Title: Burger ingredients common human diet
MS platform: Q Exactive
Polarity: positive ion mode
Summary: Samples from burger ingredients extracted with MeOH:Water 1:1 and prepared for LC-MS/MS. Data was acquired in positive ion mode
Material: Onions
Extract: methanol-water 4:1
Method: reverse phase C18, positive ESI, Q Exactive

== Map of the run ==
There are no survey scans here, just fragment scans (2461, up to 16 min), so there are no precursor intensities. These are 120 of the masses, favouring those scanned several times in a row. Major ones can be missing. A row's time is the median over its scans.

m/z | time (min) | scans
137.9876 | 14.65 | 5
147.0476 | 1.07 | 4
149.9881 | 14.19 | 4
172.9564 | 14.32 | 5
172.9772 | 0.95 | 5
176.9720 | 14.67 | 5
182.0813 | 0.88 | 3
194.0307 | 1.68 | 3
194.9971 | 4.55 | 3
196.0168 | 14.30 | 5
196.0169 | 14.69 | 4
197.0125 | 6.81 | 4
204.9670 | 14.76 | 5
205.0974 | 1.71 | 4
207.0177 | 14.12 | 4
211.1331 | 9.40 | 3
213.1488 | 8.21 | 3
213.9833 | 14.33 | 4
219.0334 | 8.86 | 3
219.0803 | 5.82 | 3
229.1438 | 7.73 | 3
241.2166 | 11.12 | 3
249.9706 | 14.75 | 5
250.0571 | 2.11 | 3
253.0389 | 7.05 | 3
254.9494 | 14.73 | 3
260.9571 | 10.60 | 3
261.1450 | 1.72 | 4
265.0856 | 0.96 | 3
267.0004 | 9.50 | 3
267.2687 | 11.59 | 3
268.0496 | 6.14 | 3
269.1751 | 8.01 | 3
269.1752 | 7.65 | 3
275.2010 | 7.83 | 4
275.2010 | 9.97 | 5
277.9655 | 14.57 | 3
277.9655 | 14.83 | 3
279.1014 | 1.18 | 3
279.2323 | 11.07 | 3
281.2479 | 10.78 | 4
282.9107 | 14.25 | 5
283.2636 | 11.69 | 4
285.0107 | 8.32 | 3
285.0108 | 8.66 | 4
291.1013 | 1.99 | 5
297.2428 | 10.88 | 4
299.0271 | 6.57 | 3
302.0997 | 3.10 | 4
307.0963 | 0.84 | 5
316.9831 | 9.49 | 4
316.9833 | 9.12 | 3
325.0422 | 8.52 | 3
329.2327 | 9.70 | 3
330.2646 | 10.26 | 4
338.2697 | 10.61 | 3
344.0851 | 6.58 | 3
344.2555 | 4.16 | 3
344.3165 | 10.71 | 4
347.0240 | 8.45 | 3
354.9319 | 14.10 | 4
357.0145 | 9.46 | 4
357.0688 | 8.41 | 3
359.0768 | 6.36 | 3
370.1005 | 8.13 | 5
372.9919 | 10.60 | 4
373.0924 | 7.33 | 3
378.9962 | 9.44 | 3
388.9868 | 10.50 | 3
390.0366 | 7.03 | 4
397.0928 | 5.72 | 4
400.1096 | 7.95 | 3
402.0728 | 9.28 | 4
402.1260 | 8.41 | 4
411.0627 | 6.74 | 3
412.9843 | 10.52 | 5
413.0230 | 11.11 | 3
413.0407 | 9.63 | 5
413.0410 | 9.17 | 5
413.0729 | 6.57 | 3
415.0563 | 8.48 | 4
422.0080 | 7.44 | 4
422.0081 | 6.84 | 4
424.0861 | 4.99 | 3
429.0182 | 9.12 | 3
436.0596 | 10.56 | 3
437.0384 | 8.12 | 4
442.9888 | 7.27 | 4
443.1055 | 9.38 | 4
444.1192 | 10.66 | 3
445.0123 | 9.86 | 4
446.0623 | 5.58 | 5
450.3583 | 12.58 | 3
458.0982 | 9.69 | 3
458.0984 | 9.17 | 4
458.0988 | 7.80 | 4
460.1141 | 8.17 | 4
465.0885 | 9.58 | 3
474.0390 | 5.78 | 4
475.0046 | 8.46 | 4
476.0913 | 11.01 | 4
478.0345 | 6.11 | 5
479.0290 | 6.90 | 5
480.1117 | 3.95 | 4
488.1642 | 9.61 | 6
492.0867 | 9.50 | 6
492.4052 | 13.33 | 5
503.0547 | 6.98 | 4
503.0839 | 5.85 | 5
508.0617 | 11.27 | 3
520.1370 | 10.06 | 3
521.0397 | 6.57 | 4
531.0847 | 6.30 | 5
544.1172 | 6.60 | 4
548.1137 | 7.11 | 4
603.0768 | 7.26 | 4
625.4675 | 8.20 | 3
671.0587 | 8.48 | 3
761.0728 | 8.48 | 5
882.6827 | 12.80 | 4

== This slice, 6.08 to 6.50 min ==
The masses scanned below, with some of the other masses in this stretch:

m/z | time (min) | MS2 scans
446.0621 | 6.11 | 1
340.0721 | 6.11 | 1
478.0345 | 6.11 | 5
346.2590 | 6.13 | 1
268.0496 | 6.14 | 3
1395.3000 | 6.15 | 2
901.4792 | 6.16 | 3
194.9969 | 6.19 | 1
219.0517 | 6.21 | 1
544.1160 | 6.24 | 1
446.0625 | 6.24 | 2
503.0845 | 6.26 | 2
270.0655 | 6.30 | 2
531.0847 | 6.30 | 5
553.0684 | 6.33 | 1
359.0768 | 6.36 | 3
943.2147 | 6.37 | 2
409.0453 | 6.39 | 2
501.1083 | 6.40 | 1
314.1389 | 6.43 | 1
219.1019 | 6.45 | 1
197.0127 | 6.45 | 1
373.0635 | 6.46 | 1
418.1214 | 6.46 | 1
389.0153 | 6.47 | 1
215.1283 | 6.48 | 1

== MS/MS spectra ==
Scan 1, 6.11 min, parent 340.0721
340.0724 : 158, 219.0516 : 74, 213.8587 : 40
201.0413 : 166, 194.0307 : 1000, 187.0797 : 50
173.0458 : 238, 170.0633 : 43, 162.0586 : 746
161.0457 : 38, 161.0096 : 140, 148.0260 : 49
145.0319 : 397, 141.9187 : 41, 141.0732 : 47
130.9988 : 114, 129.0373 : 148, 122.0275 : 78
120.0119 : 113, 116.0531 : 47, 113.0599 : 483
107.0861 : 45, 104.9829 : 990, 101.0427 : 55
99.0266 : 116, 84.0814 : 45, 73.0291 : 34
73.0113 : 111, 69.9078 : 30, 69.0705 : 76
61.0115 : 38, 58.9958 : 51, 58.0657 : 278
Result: Low-mass fragments fit 113.0599 C6H9O2+, 69.0705 C5H9+, 58.0657 C3H8N+.

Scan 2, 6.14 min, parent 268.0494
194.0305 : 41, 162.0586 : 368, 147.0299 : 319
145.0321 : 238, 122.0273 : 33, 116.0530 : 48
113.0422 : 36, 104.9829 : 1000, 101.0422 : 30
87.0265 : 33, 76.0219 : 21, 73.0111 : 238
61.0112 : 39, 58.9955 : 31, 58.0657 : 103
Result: Ion C9H18NO2S3+, likely [M+H]+ of C9H17NO2S3; structure open.
Fragment ions:
- 194.0305 = C6H12NO2S2+ loss of C3H6S
- 162.0586 = C6H12NO2S+ loss of C3H6S2
- 147.0299 = C6H11S2+ loss of C3H7NO2S
- 145.0321 = C6H9O2S+ loss of C3H9NS2
- 116.0530 = C5H10NS+ loss of C4H8O2S2
- 104.9829 = C3H5S2+ loss of C6H13NO2S
- 73.0111 = C3H5S+ loss of C6H13NO2S2
- 58.0657 = C3H8N+
Structure candidates for C9H17NO2S3 [M+H]+, most likely first:
- C=CCSSC(CC)SCC(N)C(=O)O (in silico): 0.17
- something else: 0.83

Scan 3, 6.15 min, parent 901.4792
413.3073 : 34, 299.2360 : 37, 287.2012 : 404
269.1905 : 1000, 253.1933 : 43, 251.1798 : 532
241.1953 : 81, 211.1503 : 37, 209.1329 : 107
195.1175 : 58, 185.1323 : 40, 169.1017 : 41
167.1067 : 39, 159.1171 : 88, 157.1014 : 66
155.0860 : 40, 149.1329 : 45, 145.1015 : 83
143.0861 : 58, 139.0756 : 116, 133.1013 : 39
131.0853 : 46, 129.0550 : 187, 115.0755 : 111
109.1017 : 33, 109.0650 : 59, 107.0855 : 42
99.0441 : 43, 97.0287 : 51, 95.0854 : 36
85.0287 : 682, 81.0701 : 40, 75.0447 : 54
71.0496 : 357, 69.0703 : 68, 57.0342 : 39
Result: Composition C45H73O18+; not identified further.
Fragment ions:
- 287.2012 = C19H27O2+
- 269.1905 = C19H25O+
- 251.1798 = C19H23+
- 241.1953 = C18H25+
- 209.1329 = C16H17+
- 195.1175 = C15H15+
- 185.1323 = C14H17+
- 169.1017 = C13H13+
- 159.1171 = C12H15+
- 157.1014 = C12H13+
- 155.0860 = C12H11+
- 149.1329 = C11H17+
- 145.1015 = C11H13+
- 143.0861 = C11H11+
- 139.0756 = C8H11O2+
- 131.0853 = C10H11+
- 129.0550 = C6H9O3+
- 115.0755 = C6H11O2+
- 109.0650 = C7H9O+
- 107.0855 = C8H11+
- 99.0441 = C5H7O2+
- 97.0287 = C5H5O2+
- 85.0287 = C4H5O2+
- 75.0447 = C3H7O2+
- 71.0496 = C4H7O+
- 69.0703 = C5H9+

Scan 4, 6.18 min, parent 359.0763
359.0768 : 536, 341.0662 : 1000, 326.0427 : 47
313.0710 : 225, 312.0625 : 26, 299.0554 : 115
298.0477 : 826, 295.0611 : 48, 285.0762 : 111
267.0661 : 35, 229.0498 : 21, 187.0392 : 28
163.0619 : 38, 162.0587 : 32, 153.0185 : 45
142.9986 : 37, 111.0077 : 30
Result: Ion C18H15O8+, likely [M+H]+ of C18H14O8; structure open.
Fragment ions:
- 359.0768 = C18H15O8+ precursor
- 341.0662 = C18H13O7+ loss of H2O
- 313.0710 = C17H13O6+ loss of CH2O2
- 299.0554 = C16H11O6+ loss of C2H4O2
- 298.0477 = C16H10O6+•
- 295.0611 = C17H11O5+ loss of CH2O2 + H2O
- 285.0762 = C16H13O5+ loss of C2H2O3
- 153.0185 = C7H5O4+

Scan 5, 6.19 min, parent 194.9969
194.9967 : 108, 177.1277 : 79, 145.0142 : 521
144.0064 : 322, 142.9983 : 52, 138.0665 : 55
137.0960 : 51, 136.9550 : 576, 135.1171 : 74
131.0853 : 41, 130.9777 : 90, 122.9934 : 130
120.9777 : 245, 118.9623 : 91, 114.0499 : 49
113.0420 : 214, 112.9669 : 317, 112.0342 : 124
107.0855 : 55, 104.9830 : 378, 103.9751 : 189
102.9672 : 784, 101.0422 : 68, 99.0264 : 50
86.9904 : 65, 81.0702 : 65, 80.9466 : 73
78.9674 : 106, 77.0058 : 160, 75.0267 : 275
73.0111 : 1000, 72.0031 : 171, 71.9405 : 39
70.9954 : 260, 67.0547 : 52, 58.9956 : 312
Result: Best ion formula, uncertain: C6H11OS3+.
Fragment ions:
- 194.9967 = C6H11OS3+ precursor
- 145.0142 = C6H9S2+ loss of H2OS
- 142.9983 = C6H7S2+
- 136.9550 = C3H5S3+ loss of C3H6O
- 122.9934 = C3H7OS2+ loss of C3H4S
- 120.9777 = C3H5OS2+ loss of C3H6S
- 118.9623 = C3H3OS2+ loss of C3H8S
- 113.0420 = C6H9S+ loss of H2OS2
- 104.9830 = C3H5S2+ loss of C3H6OS
- 102.9672 = C3H3S2+ loss of C3H8OS
- 101.0422 = C5H9S+ loss of CH2OS2
- 99.0264 = C5H7S+ loss of CH4OS2
- 86.9904 = C3H3OS+ loss of C3H8S2
- 81.0702 = C6H9+ loss of H2OS3
- 80.9466 = HOS2+ loss of C6H10S
- 78.9674 = CH3S2+ loss of C5H8OS
- 77.0058 = C2H5OS+ loss of C4H6S2
- 75.0267 = C3H7S+ loss of C3H4OS2
- 73.0111 = C3H5S+ loss of C3H6OS2
- 70.9954 = C3H3S+ loss of C3H8OS2
- 67.0547 = C5H7+ loss of CH4OS3
- 58.9956 = C2H3S+ loss of C4H8OS2

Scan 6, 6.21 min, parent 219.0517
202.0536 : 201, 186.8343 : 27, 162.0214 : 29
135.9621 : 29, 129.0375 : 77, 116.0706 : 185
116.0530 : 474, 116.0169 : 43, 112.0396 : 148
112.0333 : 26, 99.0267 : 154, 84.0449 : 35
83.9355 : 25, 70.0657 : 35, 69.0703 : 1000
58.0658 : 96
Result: Low-mass fragments fit 116.0706 C5H10NO2+, 112.0396 C5H6NO2+, 69.0703 C5H9+.

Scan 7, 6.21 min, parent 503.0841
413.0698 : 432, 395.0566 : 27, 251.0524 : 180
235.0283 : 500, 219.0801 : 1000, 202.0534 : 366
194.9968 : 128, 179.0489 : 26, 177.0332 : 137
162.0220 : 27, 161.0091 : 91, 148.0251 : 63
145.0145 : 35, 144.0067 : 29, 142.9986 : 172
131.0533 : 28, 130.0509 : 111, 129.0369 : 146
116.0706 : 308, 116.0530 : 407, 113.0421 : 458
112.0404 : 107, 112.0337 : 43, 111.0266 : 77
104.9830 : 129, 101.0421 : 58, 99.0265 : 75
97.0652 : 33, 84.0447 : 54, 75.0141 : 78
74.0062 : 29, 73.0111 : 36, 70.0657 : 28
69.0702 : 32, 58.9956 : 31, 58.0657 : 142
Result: Low-mass fragments fit 116.0706 C5H10NO2+, 84.0447 C4H6NO+, 58.0657 C3H8N+.

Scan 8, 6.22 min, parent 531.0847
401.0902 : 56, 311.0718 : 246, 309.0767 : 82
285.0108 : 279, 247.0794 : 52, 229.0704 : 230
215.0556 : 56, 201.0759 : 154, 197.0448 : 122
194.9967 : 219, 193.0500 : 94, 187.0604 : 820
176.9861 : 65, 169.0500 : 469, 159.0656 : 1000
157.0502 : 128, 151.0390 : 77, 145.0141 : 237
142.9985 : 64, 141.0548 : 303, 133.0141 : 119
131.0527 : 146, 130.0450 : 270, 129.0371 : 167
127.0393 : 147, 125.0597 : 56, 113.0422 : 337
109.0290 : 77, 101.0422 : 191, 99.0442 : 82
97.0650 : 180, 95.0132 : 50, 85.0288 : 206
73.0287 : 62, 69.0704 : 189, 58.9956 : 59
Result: Low-mass fragments fit 169.0500 C8H9O4+, 159.0656 C7H11O4+, 157.0502 C7H9O4+, 141.0548 C7H9O3+, 127.0393 C6H7O3+, 125.0597 C7H9O2+, 109.0290 C6H5O2+, 99.0442 C5H7O2+, 97.0650 C6H9O+, 95.0132 C5H3O2+, 85.0288 C4H5O2+, 73.0287 C3H5O2+, 69.0704 C5H9+.

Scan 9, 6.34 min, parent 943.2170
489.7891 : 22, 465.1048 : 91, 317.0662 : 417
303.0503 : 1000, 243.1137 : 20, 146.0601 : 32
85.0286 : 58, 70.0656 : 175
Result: Low-mass fragments fit 85.0286 C4H5O2+, 70.0656 C4H8N+. Possible markers: 70.0656 (proline immonium).

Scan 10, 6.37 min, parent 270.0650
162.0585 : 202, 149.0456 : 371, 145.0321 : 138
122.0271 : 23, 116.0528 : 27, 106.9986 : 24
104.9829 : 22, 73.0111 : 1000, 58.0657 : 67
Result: Best ion formula, uncertain: C9H20NO2S3+.
Fragment ions:
- 162.0585 = C6H12NO2S+ loss of C3H8S2
- 149.0456 = C6H13S2+ loss of C3H7NO2S
- 145.0321 = C6H9O2S+
- 73.0111 = C3H5S+ loss of C6H15NO2S2
- 58.0657 = C3H8N+
Structure candidates for C9H19NO2S3 [M+H]+, most likely first:
- CCCSSC(CC)SCC(N)C(=O)O (in silico): 0.17
- something else: 0.83

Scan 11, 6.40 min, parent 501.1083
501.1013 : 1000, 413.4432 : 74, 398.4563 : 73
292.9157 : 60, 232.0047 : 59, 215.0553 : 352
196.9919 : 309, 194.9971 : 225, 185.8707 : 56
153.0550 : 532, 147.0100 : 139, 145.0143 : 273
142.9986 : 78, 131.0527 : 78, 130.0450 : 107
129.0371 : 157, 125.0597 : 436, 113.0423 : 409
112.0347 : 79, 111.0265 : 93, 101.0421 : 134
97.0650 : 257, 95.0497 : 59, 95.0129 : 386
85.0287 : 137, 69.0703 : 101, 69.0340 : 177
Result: Low-mass fragments fit 153.0550 C8H9O3+, 125.0597 C7H9O2+, 97.0650 C6H9O+, 95.0497 C6H7O+, 95.0129 C5H3O2+, 85.0287 C4H5O2+, 69.0703 C5H9+, 69.0340 C4H5O+.

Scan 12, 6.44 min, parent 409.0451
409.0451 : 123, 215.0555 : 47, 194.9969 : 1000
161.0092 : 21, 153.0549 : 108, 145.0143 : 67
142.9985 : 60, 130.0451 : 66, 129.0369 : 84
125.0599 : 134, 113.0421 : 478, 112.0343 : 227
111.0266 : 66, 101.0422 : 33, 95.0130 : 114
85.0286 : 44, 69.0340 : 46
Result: Candidate ion formulas, none certain: C15H13N4O8S+, score 0.57. Top candidate: [M+H]+ of C15H12N4O8S. Assuming C15H13N4O8S+: assigned product ions: 153.0549 C8H9O3+, 142.9985 C5H3O5+, 125.0599 C7H9O2+, 111.0266 C6H7S+, 95.0130 C5H3O2+, 85.0286 C4H5O2+, 69.0340 C4H5O+.

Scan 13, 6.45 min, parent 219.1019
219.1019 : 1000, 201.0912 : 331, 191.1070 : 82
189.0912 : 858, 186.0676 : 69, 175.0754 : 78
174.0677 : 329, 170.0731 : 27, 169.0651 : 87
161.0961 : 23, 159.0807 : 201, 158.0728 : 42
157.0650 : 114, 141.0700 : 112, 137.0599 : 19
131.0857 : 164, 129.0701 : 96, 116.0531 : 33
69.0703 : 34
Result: Composition C13H15O3+; not identified further.
Fragment ions:
- 219.1019 = C13H15O3+ precursor
- 201.0912 = C13H13O2+ loss of H2O
- 191.1070 = C12H15O2+ loss of CO
- 189.0912 = C12H13O2+ loss of CH2O
- 175.0754 = C11H11O2+ loss of C2H4O
- 174.0677 = C11H10O2+•
- 169.0651 = C12H9O+
- 159.0807 = C11H11O+ loss of C2H4O2
- 157.0650 = C11H9O+ loss of C2H6O2
- 141.0700 = C11H9+ loss of C2H6O3
- 131.0857 = C10H11+ loss of C3H4O3
- 129.0701 = C10H9+ loss of C3H6O3

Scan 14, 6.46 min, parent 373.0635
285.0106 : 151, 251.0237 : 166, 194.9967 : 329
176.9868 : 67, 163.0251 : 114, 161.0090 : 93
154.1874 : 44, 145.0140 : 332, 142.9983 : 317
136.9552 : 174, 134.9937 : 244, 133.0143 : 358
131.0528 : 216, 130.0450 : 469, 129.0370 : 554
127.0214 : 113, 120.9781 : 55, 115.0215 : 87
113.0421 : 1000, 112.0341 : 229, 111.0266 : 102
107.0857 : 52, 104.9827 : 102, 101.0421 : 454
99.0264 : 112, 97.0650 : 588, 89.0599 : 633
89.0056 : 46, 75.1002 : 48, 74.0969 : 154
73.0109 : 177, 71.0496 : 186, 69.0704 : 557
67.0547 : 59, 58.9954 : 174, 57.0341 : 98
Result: Candidate ion formulas, none certain: C13H17N4O5S2+, score 0.23. Low-mass fragments fit 107.0857 C8H11+, 97.0650 C6H9O+, 89.0599 C4H9O2+, 74.0969 C4H12N+, 71.0496 C4H7O+, 69.0704 C5H9+, 67.0547 C5H7+, 57.0341 C3H5O+. Possible markers: 89.0599 (polyethylene glycol unit).

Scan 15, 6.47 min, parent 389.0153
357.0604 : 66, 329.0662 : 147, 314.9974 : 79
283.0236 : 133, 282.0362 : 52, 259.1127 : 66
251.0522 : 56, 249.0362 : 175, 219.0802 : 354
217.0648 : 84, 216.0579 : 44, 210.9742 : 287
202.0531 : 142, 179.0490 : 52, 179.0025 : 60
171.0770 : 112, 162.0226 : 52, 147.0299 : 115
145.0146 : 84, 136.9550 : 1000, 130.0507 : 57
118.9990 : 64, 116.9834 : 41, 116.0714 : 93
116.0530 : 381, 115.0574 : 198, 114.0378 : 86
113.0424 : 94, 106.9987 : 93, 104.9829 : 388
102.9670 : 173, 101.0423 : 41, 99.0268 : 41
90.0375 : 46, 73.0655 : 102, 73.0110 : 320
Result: Low-mass fragments fit 171.0770 C7H11N2O3+, 116.0714 C5H10NO2+, 73.0655 C4H9O+.

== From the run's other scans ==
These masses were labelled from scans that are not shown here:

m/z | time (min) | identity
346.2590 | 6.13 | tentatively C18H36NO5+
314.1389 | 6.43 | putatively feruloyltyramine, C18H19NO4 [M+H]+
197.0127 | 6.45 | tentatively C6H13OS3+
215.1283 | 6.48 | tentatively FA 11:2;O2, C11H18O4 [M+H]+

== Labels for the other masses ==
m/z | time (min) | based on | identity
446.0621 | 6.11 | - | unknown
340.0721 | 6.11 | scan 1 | unknown
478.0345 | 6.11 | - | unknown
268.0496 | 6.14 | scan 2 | probably C9H17NO2S3 [M+H]+
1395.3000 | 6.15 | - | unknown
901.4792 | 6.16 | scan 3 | C45H73O18+
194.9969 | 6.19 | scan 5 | tentatively C6H11OS3+
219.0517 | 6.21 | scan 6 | unknown
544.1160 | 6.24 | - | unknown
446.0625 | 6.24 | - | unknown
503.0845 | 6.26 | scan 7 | unknown
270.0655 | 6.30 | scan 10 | tentatively C9H20NO2S3+
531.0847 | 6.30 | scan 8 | unknown
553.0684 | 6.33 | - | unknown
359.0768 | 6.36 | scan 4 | probably C18H14O8 [M+H]+
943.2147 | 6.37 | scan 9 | unknown
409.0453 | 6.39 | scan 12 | unknown
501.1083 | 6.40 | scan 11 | unknown
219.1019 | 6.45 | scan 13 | C13H15O3+
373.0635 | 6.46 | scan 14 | unknown
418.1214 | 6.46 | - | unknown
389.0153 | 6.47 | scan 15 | unknown